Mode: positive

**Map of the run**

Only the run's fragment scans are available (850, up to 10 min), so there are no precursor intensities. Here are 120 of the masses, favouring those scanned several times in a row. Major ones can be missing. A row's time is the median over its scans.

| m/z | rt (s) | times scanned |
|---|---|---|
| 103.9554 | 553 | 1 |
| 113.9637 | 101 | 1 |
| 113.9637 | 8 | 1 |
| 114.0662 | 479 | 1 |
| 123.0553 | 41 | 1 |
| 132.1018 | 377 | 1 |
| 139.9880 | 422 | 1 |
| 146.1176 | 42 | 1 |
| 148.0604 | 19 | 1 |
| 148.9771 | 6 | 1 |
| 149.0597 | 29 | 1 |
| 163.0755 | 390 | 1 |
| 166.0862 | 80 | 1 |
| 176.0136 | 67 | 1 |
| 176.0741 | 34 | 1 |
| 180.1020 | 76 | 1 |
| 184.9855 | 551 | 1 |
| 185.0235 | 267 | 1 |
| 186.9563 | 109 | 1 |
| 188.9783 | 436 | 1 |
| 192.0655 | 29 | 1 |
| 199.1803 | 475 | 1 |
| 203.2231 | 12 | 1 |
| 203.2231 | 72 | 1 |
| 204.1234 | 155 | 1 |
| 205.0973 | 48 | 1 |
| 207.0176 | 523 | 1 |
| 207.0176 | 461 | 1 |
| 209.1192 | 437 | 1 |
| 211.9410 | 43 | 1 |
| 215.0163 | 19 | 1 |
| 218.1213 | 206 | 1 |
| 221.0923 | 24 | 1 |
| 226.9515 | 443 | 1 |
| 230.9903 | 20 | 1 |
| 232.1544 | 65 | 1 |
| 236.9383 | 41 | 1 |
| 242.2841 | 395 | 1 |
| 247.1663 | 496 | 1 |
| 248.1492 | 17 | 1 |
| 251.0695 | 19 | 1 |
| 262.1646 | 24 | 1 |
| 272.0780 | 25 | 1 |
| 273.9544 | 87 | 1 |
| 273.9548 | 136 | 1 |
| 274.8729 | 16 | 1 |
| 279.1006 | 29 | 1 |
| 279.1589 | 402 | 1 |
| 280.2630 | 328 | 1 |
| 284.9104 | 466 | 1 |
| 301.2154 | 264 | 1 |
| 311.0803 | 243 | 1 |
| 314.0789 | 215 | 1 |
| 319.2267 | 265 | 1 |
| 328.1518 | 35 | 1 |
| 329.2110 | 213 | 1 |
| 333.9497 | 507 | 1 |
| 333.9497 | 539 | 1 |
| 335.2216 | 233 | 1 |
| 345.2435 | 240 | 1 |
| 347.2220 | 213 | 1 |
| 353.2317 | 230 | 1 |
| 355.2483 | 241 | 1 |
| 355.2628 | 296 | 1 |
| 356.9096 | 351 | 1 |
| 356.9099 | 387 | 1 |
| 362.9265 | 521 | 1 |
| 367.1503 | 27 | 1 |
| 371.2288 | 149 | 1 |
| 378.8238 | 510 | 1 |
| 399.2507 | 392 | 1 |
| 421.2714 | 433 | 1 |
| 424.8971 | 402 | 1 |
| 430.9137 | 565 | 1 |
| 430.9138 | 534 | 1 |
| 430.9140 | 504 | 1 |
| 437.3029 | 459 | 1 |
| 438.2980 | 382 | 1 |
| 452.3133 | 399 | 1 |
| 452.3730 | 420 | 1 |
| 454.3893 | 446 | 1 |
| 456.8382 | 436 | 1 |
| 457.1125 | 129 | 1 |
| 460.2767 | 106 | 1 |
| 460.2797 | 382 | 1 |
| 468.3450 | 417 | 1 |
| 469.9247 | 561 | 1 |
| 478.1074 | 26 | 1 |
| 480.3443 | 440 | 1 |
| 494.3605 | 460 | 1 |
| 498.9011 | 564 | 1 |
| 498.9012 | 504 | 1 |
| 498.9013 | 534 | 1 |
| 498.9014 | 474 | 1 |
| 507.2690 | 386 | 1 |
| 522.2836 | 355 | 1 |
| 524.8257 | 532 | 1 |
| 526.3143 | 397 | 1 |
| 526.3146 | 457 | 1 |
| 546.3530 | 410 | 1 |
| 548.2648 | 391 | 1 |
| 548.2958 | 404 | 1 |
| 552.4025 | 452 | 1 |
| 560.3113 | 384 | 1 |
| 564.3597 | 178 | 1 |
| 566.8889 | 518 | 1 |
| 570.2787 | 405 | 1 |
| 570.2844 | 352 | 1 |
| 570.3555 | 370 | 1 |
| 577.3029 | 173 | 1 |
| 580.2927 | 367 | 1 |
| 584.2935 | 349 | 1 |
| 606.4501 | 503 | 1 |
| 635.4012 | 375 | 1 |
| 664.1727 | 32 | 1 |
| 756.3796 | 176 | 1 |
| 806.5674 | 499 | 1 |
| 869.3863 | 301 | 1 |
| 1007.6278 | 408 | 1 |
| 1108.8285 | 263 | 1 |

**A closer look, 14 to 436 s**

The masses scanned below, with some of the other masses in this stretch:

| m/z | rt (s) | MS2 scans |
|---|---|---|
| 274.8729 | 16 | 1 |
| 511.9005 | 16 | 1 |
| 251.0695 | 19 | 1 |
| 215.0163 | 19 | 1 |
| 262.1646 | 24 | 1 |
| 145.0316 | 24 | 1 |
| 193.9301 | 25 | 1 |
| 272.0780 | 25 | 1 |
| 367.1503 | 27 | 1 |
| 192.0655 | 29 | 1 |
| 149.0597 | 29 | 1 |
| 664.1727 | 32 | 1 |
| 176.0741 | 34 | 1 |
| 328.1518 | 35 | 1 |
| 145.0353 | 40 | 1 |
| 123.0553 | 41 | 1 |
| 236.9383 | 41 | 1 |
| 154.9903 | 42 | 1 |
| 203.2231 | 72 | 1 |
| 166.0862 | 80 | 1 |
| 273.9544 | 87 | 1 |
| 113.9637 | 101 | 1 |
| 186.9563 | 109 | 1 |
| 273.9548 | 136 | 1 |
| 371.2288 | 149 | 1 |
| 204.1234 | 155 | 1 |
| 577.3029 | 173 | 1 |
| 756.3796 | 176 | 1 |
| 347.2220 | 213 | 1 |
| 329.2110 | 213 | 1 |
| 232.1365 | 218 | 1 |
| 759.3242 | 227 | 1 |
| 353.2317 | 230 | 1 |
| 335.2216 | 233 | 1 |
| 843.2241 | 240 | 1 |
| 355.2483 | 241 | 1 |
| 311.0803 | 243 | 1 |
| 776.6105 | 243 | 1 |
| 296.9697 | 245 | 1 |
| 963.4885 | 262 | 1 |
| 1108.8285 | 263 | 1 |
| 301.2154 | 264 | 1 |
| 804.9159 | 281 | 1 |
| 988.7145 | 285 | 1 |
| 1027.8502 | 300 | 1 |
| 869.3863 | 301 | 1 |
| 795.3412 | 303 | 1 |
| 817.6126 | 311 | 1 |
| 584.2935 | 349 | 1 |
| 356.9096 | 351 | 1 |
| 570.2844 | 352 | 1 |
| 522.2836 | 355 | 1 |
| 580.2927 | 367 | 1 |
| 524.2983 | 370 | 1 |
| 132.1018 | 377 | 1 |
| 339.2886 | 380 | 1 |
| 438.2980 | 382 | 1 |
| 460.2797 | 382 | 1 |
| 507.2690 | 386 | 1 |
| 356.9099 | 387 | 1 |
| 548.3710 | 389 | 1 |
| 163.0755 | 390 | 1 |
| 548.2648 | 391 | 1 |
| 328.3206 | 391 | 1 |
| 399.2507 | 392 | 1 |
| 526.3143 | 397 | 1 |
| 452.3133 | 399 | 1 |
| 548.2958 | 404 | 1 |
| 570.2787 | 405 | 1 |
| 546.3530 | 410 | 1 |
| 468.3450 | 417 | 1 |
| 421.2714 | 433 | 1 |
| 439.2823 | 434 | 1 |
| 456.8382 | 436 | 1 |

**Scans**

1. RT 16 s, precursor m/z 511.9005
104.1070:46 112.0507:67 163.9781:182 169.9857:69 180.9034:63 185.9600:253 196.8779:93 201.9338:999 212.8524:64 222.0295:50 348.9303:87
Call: Likely inorganic or metal-containing ion. Confidence 0.80.

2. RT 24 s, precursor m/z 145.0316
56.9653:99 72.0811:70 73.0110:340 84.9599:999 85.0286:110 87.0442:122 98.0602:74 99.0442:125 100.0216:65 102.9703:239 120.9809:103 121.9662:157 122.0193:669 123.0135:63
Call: Ion formula probably C6H9O2S+. Another ion of the same compound would help confirm this. Much of the strong signal is not assigned to this ion.

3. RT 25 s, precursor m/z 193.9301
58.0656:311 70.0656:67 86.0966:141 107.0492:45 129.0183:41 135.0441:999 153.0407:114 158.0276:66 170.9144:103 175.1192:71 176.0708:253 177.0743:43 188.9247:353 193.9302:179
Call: No confident formula. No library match.

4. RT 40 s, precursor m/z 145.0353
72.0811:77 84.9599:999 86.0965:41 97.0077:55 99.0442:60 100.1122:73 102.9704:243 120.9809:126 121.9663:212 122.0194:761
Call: By mass alone: 99.0442 C5H7O2+. No confident formula. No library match.

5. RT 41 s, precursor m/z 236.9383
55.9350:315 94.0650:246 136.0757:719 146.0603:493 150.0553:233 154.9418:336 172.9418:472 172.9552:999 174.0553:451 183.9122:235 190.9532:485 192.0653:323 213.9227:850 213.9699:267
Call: Likely inorganic or metal-containing ion. Confidence 0.80.

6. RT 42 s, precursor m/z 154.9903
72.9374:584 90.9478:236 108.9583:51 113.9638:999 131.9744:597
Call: Likely inorganic or metal-containing ion. Confidence 0.80.

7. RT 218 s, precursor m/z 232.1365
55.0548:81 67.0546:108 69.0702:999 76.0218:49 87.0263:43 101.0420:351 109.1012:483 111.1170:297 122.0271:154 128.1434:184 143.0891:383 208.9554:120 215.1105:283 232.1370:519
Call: Ion C11H22NO2S+, likely [M+H]+ of C11H21NO2S; structure open. Confidence 0.96.
Possible structures for C11H21NO2S [M+H]+ (probability):
29% 2-heptan-3-yl-1,3-thiazolidine-4-carboxylic acid, CCCCC(CC)C1NC(C(=O)O)CS1
18% 2-heptyl-1,3-thiazolidine-4-carboxylic acid, CCCCCCCC1NC(C(=O)O)CS1
3% CCCCCC(C)C1NC(C(=O)O)CS1 (in silico)
50% none of these
Peaks:
232.1370: precursor
215.1105: C11H19O2S+ loss of NH3
143.0891: C8H15S+ loss of C3H7NO2
128.1434: C8H18N+ loss of C3H4O2S
122.0271: C3H8NO2S+ loss of C8H14
111.1170: C8H15+ loss of C3H7NO2S
109.1012: C8H13+ loss of C3H9NO2S
101.0420: C5H9S+ loss of C6H13NO2
87.0263: C4H7S+ loss of C7H15NO2
76.0218: C2H6NS+ loss of C9H16O2
69.0702: C5H9+ loss of C6H13NO2S
67.0546: C5H7+ loss of C6H15NO2S
55.0548: C4H7+ loss of C7H15NO2S

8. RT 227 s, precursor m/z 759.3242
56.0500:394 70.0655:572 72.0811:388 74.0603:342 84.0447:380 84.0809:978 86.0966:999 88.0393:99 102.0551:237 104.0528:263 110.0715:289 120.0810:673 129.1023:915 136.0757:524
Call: By mass alone: 136.0757 C8H10NO+, 129.1023 C6H13N2O+, 120.0810 C8H10N+, 110.0715 C5H8N3+, 102.0551 C4H8NO2+, 88.0393 C3H6NO2+, 86.0966 C5H12N+, 84.0809 C5H10N+, 84.0447 C4H6NO+, 74.0603 C3H8NO+, 72.0811 C4H10N+, 70.0655 C4H8N+, 56.0500 C3H6N+. Possible markers: 136.0757 (tyrosine immonium), 120.0810 (phenylalanine immonium), 110.0715 (histidine immonium). No confident formula. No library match.

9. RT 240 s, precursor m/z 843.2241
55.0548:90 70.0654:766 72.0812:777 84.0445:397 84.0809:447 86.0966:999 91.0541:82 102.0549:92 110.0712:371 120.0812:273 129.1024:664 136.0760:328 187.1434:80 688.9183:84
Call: By mass alone: 136.0760 C8H10NO+, 129.1024 C6H13N2O+, 120.0812 C8H10N+, 110.0712 C5H8N3+, 102.0549 C4H8NO2+, 91.0541 C7H7+, 86.0966 C5H12N+, 84.0809 C5H10N+, 84.0445 C4H6NO+, 72.0812 C4H10N+, 70.0654 C4H8N+, 55.0548 C4H7+. Possible markers: 136.0760 (tyrosine immonium), 120.0812 (phenylalanine immonium), 110.0712 (histidine immonium). No confident formula. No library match.

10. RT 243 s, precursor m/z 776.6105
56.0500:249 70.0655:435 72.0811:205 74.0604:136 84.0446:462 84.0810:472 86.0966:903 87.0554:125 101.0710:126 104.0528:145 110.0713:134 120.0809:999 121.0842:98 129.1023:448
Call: By mass alone: 129.1023 C6H13N2O+, 120.0809 C8H10N+, 110.0713 C5H8N3+, 101.0710 C4H9N2O+, 87.0554 C3H7N2O+, 86.0966 C5H12N+, 84.0810 C5H10N+, 84.0446 C4H6NO+, 74.0604 C3H8NO+, 72.0811 C4H10N+, 70.0655 C4H8N+, 56.0500 C3H6N+. Possible markers: 120.0809 (phenylalanine immonium), 86.0966 (leucine or isoleucine immonium), 84.0810 (lysine or pipecolate immonium). No confident formula. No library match.

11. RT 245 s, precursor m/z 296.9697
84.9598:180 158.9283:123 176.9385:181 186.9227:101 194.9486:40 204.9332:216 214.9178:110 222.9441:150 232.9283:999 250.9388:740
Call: Likely inorganic or metal-containing ion. Confidence 0.80.

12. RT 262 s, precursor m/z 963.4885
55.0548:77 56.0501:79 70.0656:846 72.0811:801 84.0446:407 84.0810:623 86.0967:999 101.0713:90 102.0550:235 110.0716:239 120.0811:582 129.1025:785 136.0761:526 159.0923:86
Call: Ion formula probably C42H67N12O14+. Confidence 0.60.
Peaks:
159.0923: C10H11N2+
136.0761: C8H10NO+
129.1025: C6H13N2O+
120.0811: C8H10N+
110.0716: C5H8N3+
102.0550: C4H8NO2+
101.0713: C4H9N2O+
86.0967: C5H12N+
84.0810: C5H10N+
84.0446: C4H6NO+
72.0811: C4H10N+
70.0656: C4H8N+
56.0501: C3H6N+
55.0548: C4H7+

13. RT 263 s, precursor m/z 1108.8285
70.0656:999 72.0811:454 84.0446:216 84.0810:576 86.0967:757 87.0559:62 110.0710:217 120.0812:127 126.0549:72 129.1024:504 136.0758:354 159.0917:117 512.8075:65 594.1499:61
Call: By mass alone: 159.0917 C10H11N2+, 136.0758 C8H10NO+, 129.1024 C6H13N2O+, 126.0549 C6H8NO2+, 120.0812 C8H10N+, 110.0710 C5H8N3+, 87.0559 C3H7N2O+, 86.0967 C5H12N+, 84.0810 C5H10N+, 84.0446 C4H6NO+, 72.0811 C4H10N+, 70.0656 C4H8N+. Possible markers: 136.0758 (tyrosine immonium), 110.0710 (histidine immonium), 86.0967 (leucine or isoleucine immonium). No confident formula. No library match.

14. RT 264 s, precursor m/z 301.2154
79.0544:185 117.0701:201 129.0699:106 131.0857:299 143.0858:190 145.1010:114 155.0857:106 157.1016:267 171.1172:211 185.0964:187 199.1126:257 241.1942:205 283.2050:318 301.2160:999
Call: Composition C20H29O2+; not identified further. Confidence 1.00.
Peaks:
301.2160: precursor
283.2050: C20H27O+ loss of H2O
199.1126: C14H15O+ loss of C6H14O
185.0964: C13H13O+ loss of C7H16O
171.1172: C13H15+ loss of C7H14O2
157.1016: C12H13+ loss of C8H16O2
155.0857: C12H11+ loss of C8H18O2
145.1010: C11H13+ loss of C9H16O2
143.0858: C11H11+ loss of C9H18O2
131.0857: C10H11+ loss of C10H18O2
129.0699: C10H9+ loss of C10H20O2
117.0701: C9H9+ loss of C11H20O2
79.0544: C6H7+

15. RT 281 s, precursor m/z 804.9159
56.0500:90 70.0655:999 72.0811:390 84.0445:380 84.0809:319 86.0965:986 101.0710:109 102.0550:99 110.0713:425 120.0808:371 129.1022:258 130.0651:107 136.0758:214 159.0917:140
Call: By mass alone: 159.0917 C10H11N2+, 136.0758 C8H10NO+, 130.0651 C9H8N+, 129.1022 C6H13N2O+, 120.0808 C8H10N+, 110.0713 C5H8N3+, 102.0550 C4H8NO2+, 101.0710 C4H9N2O+, 86.0965 C5H12N+, 84.0809 C5H10N+, 84.0445 C4H6NO+, 72.0811 C4H10N+, 70.0655 C4H8N+, 56.0500 C3H6N+. Possible markers: 136.0758 (tyrosine immonium), 120.0808 (phenylalanine immonium), 110.0713 (histidine immonium). No confident formula. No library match.

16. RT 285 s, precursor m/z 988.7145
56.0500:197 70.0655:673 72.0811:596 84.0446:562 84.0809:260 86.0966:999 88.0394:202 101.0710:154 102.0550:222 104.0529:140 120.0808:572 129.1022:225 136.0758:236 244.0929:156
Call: By mass alone: 136.0758 C8H10NO+, 129.1022 C6H13N2O+, 120.0808 C8H10N+, 102.0550 C4H8NO2+, 101.0710 C4H9N2O+, 88.0394 C3H6NO2+, 86.0966 C5H12N+, 84.0809 C5H10N+, 84.0446 C4H6NO+, 72.0811 C4H10N+, 70.0655 C4H8N+, 56.0500 C3H6N+. Possible markers: 136.0758 (tyrosine immonium), 120.0808 (phenylalanine immonium), 86.0966 (leucine or isoleucine immonium). No confident formula. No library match.

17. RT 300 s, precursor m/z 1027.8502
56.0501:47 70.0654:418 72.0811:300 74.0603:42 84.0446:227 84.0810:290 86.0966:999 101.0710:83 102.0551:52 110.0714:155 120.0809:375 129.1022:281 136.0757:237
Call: By mass alone: 136.0757 C8H10NO+, 129.1022 C6H13N2O+, 120.0809 C8H10N+, 110.0714 C5H8N3+, 102.0551 C4H8NO2+, 101.0710 C4H9N2O+, 86.0966 C5H12N+, 84.0810 C5H10N+, 84.0446 C4H6NO+, 72.0811 C4H10N+, 70.0654 C4H8N+. Possible markers: 136.0757 (tyrosine immonium), 120.0809 (phenylalanine immonium), 110.0714 (histidine immonium). No confident formula. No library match.

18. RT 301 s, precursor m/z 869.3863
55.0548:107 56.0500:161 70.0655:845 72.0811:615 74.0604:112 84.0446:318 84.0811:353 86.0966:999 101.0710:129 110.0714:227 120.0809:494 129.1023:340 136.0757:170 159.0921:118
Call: By mass alone: 159.0921 C10H11N2+, 136.0757 C8H10NO+, 129.1023 C6H13N2O+, 120.0809 C8H10N+, 110.0714 C5H8N3+, 101.0710 C4H9N2O+, 86.0966 C5H12N+, 84.0811 C5H10N+, 84.0446 C4H6NO+, 74.0604 C3H8NO+, 72.0811 C4H10N+, 70.0655 C4H8N+, 56.0500 C3H6N+, 55.0548 C4H7+. Possible markers: 136.0757 (tyrosine immonium), 120.0809 (phenylalanine immonium), 110.0714 (histidine immonium). No confident formula. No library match.

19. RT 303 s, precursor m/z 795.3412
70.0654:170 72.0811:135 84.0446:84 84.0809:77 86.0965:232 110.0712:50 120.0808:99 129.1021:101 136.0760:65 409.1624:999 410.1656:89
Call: By mass alone: 136.0760 C8H10NO+, 129.1021 C6H13N2O+, 120.0808 C8H10N+, 86.0965 C5H12N+, 84.0809 C5H10N+, 84.0446 C4H6NO+, 72.0811 C4H10N+, 70.0654 C4H8N+. Possible markers: 86.0965 (leucine or isoleucine immonium), 70.0654 (proline immonium). No confident formula. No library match.

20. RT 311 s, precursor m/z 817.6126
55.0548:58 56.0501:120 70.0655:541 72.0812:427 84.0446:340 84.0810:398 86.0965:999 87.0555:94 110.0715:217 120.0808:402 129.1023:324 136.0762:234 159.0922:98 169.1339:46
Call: By mass alone: 159.0922 C10H11N2+, 136.0762 C8H10NO+, 129.1023 C6H13N2O+, 120.0808 C8H10N+, 110.0715 C5H8N3+, 87.0555 C3H7N2O+, 86.0965 C5H12N+, 84.0810 C5H10N+, 84.0446 C4H6NO+, 72.0812 C4H10N+, 70.0655 C4H8N+, 56.0501 C3H6N+, 55.0548 C4H7+. Possible markers: 136.0762 (tyrosine immonium), 120.0808 (phenylalanine immonium), 110.0715 (histidine immonium). No confident formula. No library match.

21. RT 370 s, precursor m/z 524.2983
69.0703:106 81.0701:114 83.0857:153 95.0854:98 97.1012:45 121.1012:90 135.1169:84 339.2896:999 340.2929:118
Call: Composition C24H47NO9P+; not identified further. Confidence 1.00. Likely class: Glycerophospholipids.
Peaks:
339.2896: C21H39O3+ loss of C3H8NO6P
135.1169: C10H15+
121.1012: C9H13+
97.1012: C7H13+
95.0854: C7H11+
83.0857: C6H11+
81.0701: C6H9+
69.0703: C5H9+

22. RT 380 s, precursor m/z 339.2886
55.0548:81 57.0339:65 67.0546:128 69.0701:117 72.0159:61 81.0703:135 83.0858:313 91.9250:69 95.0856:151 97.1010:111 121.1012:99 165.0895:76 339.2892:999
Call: Composition C21H39O3+; not identified further. Confidence 1.00. Likely class: Glycerolipids.
Peaks:
339.2892: precursor
121.1012: C9H13+
97.1010: C7H13+
95.0856: C7H11+
83.0858: C6H11+
81.0703: C6H9+
69.0701: C5H9+
67.0546: C5H7+
57.0339: C3H5O+
55.0548: C4H7+

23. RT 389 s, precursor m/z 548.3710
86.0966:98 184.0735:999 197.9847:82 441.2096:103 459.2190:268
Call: Tentatively the lipid LPC 20:2 or its isomer PC O-20:2 (C28H54NO7P, [M+H]+). Confidence 0.50.
Peaks:
184.0735: C5H15NO4P+
86.0966: C5H12N+

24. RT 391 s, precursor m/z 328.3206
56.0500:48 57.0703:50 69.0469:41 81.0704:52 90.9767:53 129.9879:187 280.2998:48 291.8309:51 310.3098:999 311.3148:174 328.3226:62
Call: Composition C20H42NO2+; not identified further. Confidence 0.98.
Possible structures for C20H41NO2 [M+H]+ (probability):
22% N,N-Dimethylsphingosine, CCCCCCCCCCCCCC=CC(O)C(CO)N(C)C
6% NAE 18:0, CCCCCCCCCCCCCCCCCC(=O)NCCO
4% 6-(tetradecylamino)hexanoic acid, CCCCCCCCCCCCCCNCCCCCC(=O)O
68% none of these
Peaks:
328.3226: precursor
310.3098: C20H40NO+ loss of H2O
280.2998: C19H38N+ loss of CH4O2
81.0704: C6H9+
57.0703: C4H9+
56.0500: C3H6N+

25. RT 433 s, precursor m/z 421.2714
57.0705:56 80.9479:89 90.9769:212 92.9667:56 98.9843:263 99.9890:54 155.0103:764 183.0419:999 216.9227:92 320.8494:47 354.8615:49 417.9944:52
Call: Composition C21H42O6P+; not identified further. Another ion of the same compound would help confirm this. Confidence 0.94.
Peaks:
183.0419: C5H12O5P+
155.0103: C3H8O5P+
98.9843: H4O4P+
57.0705: C4H9+

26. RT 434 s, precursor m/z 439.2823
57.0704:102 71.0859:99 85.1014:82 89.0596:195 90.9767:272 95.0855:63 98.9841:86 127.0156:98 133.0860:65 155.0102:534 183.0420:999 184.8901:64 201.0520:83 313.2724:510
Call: Ion C21H44O7P+, likely [M+H]+ of C21H43O7P; structure open. Confidence 0.93.
Possible structures for C21H43O7P [M+H]+ (probability):
48% CCCCCCCCCCCCCCCC(=O)OCC(O)COP(=O)(O)OCC
10% CCCCCCCCCCCCCCCC(=O)OCC(O)COP(=O)(OC)OC
42% none of these
Peaks:
201.0520: C5H14O6P+
183.0420: C5H12O5P+
155.0102: C3H8O5P+
133.0860: C6H13O3+
127.0156: C2H8O4P+
98.9841: H4O4P+
95.0855: C7H11+
89.0596: C4H9O2+
85.1014: C6H13+
71.0859: C5H11+
57.0704: C4H9+

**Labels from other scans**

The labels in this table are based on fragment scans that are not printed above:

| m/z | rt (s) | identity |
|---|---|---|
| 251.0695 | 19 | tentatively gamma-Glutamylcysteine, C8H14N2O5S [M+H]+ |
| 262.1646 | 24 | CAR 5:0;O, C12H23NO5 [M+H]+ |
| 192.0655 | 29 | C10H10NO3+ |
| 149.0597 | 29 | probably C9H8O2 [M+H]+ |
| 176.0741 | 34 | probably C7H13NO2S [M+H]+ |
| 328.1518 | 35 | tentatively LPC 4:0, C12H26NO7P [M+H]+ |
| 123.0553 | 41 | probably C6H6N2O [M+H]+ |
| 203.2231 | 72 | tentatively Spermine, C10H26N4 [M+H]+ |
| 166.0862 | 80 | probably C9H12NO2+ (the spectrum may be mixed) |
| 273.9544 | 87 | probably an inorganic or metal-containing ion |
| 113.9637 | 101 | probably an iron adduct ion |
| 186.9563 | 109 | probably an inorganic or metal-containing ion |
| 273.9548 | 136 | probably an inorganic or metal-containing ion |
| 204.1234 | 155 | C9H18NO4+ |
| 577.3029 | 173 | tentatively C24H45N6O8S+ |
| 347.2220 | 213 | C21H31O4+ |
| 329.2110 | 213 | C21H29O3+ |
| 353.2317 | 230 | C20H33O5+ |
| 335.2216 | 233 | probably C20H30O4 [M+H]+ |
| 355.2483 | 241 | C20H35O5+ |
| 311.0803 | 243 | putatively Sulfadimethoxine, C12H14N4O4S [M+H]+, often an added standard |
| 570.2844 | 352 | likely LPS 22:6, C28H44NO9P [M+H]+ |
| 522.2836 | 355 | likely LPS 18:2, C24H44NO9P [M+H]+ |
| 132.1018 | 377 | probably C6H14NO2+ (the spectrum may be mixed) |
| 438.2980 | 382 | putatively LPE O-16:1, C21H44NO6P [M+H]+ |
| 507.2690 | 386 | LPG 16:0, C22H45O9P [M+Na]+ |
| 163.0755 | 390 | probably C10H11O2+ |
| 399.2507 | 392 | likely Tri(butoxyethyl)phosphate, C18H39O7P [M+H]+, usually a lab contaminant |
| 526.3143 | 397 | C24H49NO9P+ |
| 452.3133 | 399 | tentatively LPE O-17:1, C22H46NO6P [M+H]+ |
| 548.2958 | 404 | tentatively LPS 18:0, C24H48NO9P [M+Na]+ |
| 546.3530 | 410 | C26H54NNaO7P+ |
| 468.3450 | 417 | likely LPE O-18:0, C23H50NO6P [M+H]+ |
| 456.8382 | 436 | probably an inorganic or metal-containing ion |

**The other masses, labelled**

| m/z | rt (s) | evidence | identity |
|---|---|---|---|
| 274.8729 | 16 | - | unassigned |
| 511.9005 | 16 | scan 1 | probably an inorganic or metal-containing ion |
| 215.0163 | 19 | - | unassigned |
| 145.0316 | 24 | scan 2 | tentatively C6H9O2S+ (the spectrum may be mixed) |
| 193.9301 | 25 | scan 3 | unassigned |
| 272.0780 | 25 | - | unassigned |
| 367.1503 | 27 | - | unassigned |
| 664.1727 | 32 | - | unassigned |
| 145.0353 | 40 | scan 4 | unassigned |
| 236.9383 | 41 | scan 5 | probably an inorganic or metal-containing ion |
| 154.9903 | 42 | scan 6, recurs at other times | probably an inorganic or metal-containing ion (perhaps background, or a peak's tail) |
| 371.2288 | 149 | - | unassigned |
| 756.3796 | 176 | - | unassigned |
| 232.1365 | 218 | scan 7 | probably C11H21NO2S [M+H]+ |
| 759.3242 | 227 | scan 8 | unassigned |
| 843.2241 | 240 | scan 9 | unassigned |
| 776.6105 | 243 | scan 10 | unassigned |
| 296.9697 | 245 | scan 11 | probably an inorganic or metal-containing ion |
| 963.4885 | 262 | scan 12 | tentatively C42H67N12O14+ |
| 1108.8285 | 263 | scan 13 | unassigned |
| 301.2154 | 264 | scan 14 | C20H29O2+ |
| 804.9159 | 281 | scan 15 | unassigned |
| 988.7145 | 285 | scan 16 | unassigned |
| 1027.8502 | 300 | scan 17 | unassigned |
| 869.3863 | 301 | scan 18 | unassigned |
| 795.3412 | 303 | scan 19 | unassigned |
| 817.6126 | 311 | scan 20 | unassigned |
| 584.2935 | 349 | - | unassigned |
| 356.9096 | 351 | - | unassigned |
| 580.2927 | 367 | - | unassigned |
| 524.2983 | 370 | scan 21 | C24H47NO9P+ |
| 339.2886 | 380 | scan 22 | C21H39O3+ |
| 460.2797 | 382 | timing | probably [M+Na]+ of the molecule that gives 438.2980 (putatively LPE O-16:1) |
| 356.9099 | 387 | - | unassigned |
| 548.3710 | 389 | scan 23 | tentatively LPC 20:2 or its isomer PC O-20:2, C28H54NO7P [M+H]+ |
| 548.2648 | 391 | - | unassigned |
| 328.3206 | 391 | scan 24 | C20H42NO2+ |
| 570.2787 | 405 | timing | probably [M+2Na-H]+ of the molecule that gives 548.2958 (tentatively LPS 18:0) |
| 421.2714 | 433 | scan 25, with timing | probably [M+H-H2O]+ of the molecule that gives 439.2823 (C21H43O7P) |
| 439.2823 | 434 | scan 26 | probably C21H43O7P [M+H]+ |

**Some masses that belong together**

- At 382 s, 2 masses probably come from one molecule, putatively LPE O-16:1 (C21H44NO6P): 438.2980 [M+H]+ and 460.2797 [M+Na]+.
- At 404 s, 2 masses probably come from one molecule, tentatively LPS 18:0 (C24H48NO9P): 548.2958 [M+Na]+ and 570.2787 [M+2Na-H]+.
- At 434 s, 2 masses probably come from one molecule, C21H43O7P: 439.2823 [M+H]+ and 421.2714 [M+H-H2O]+.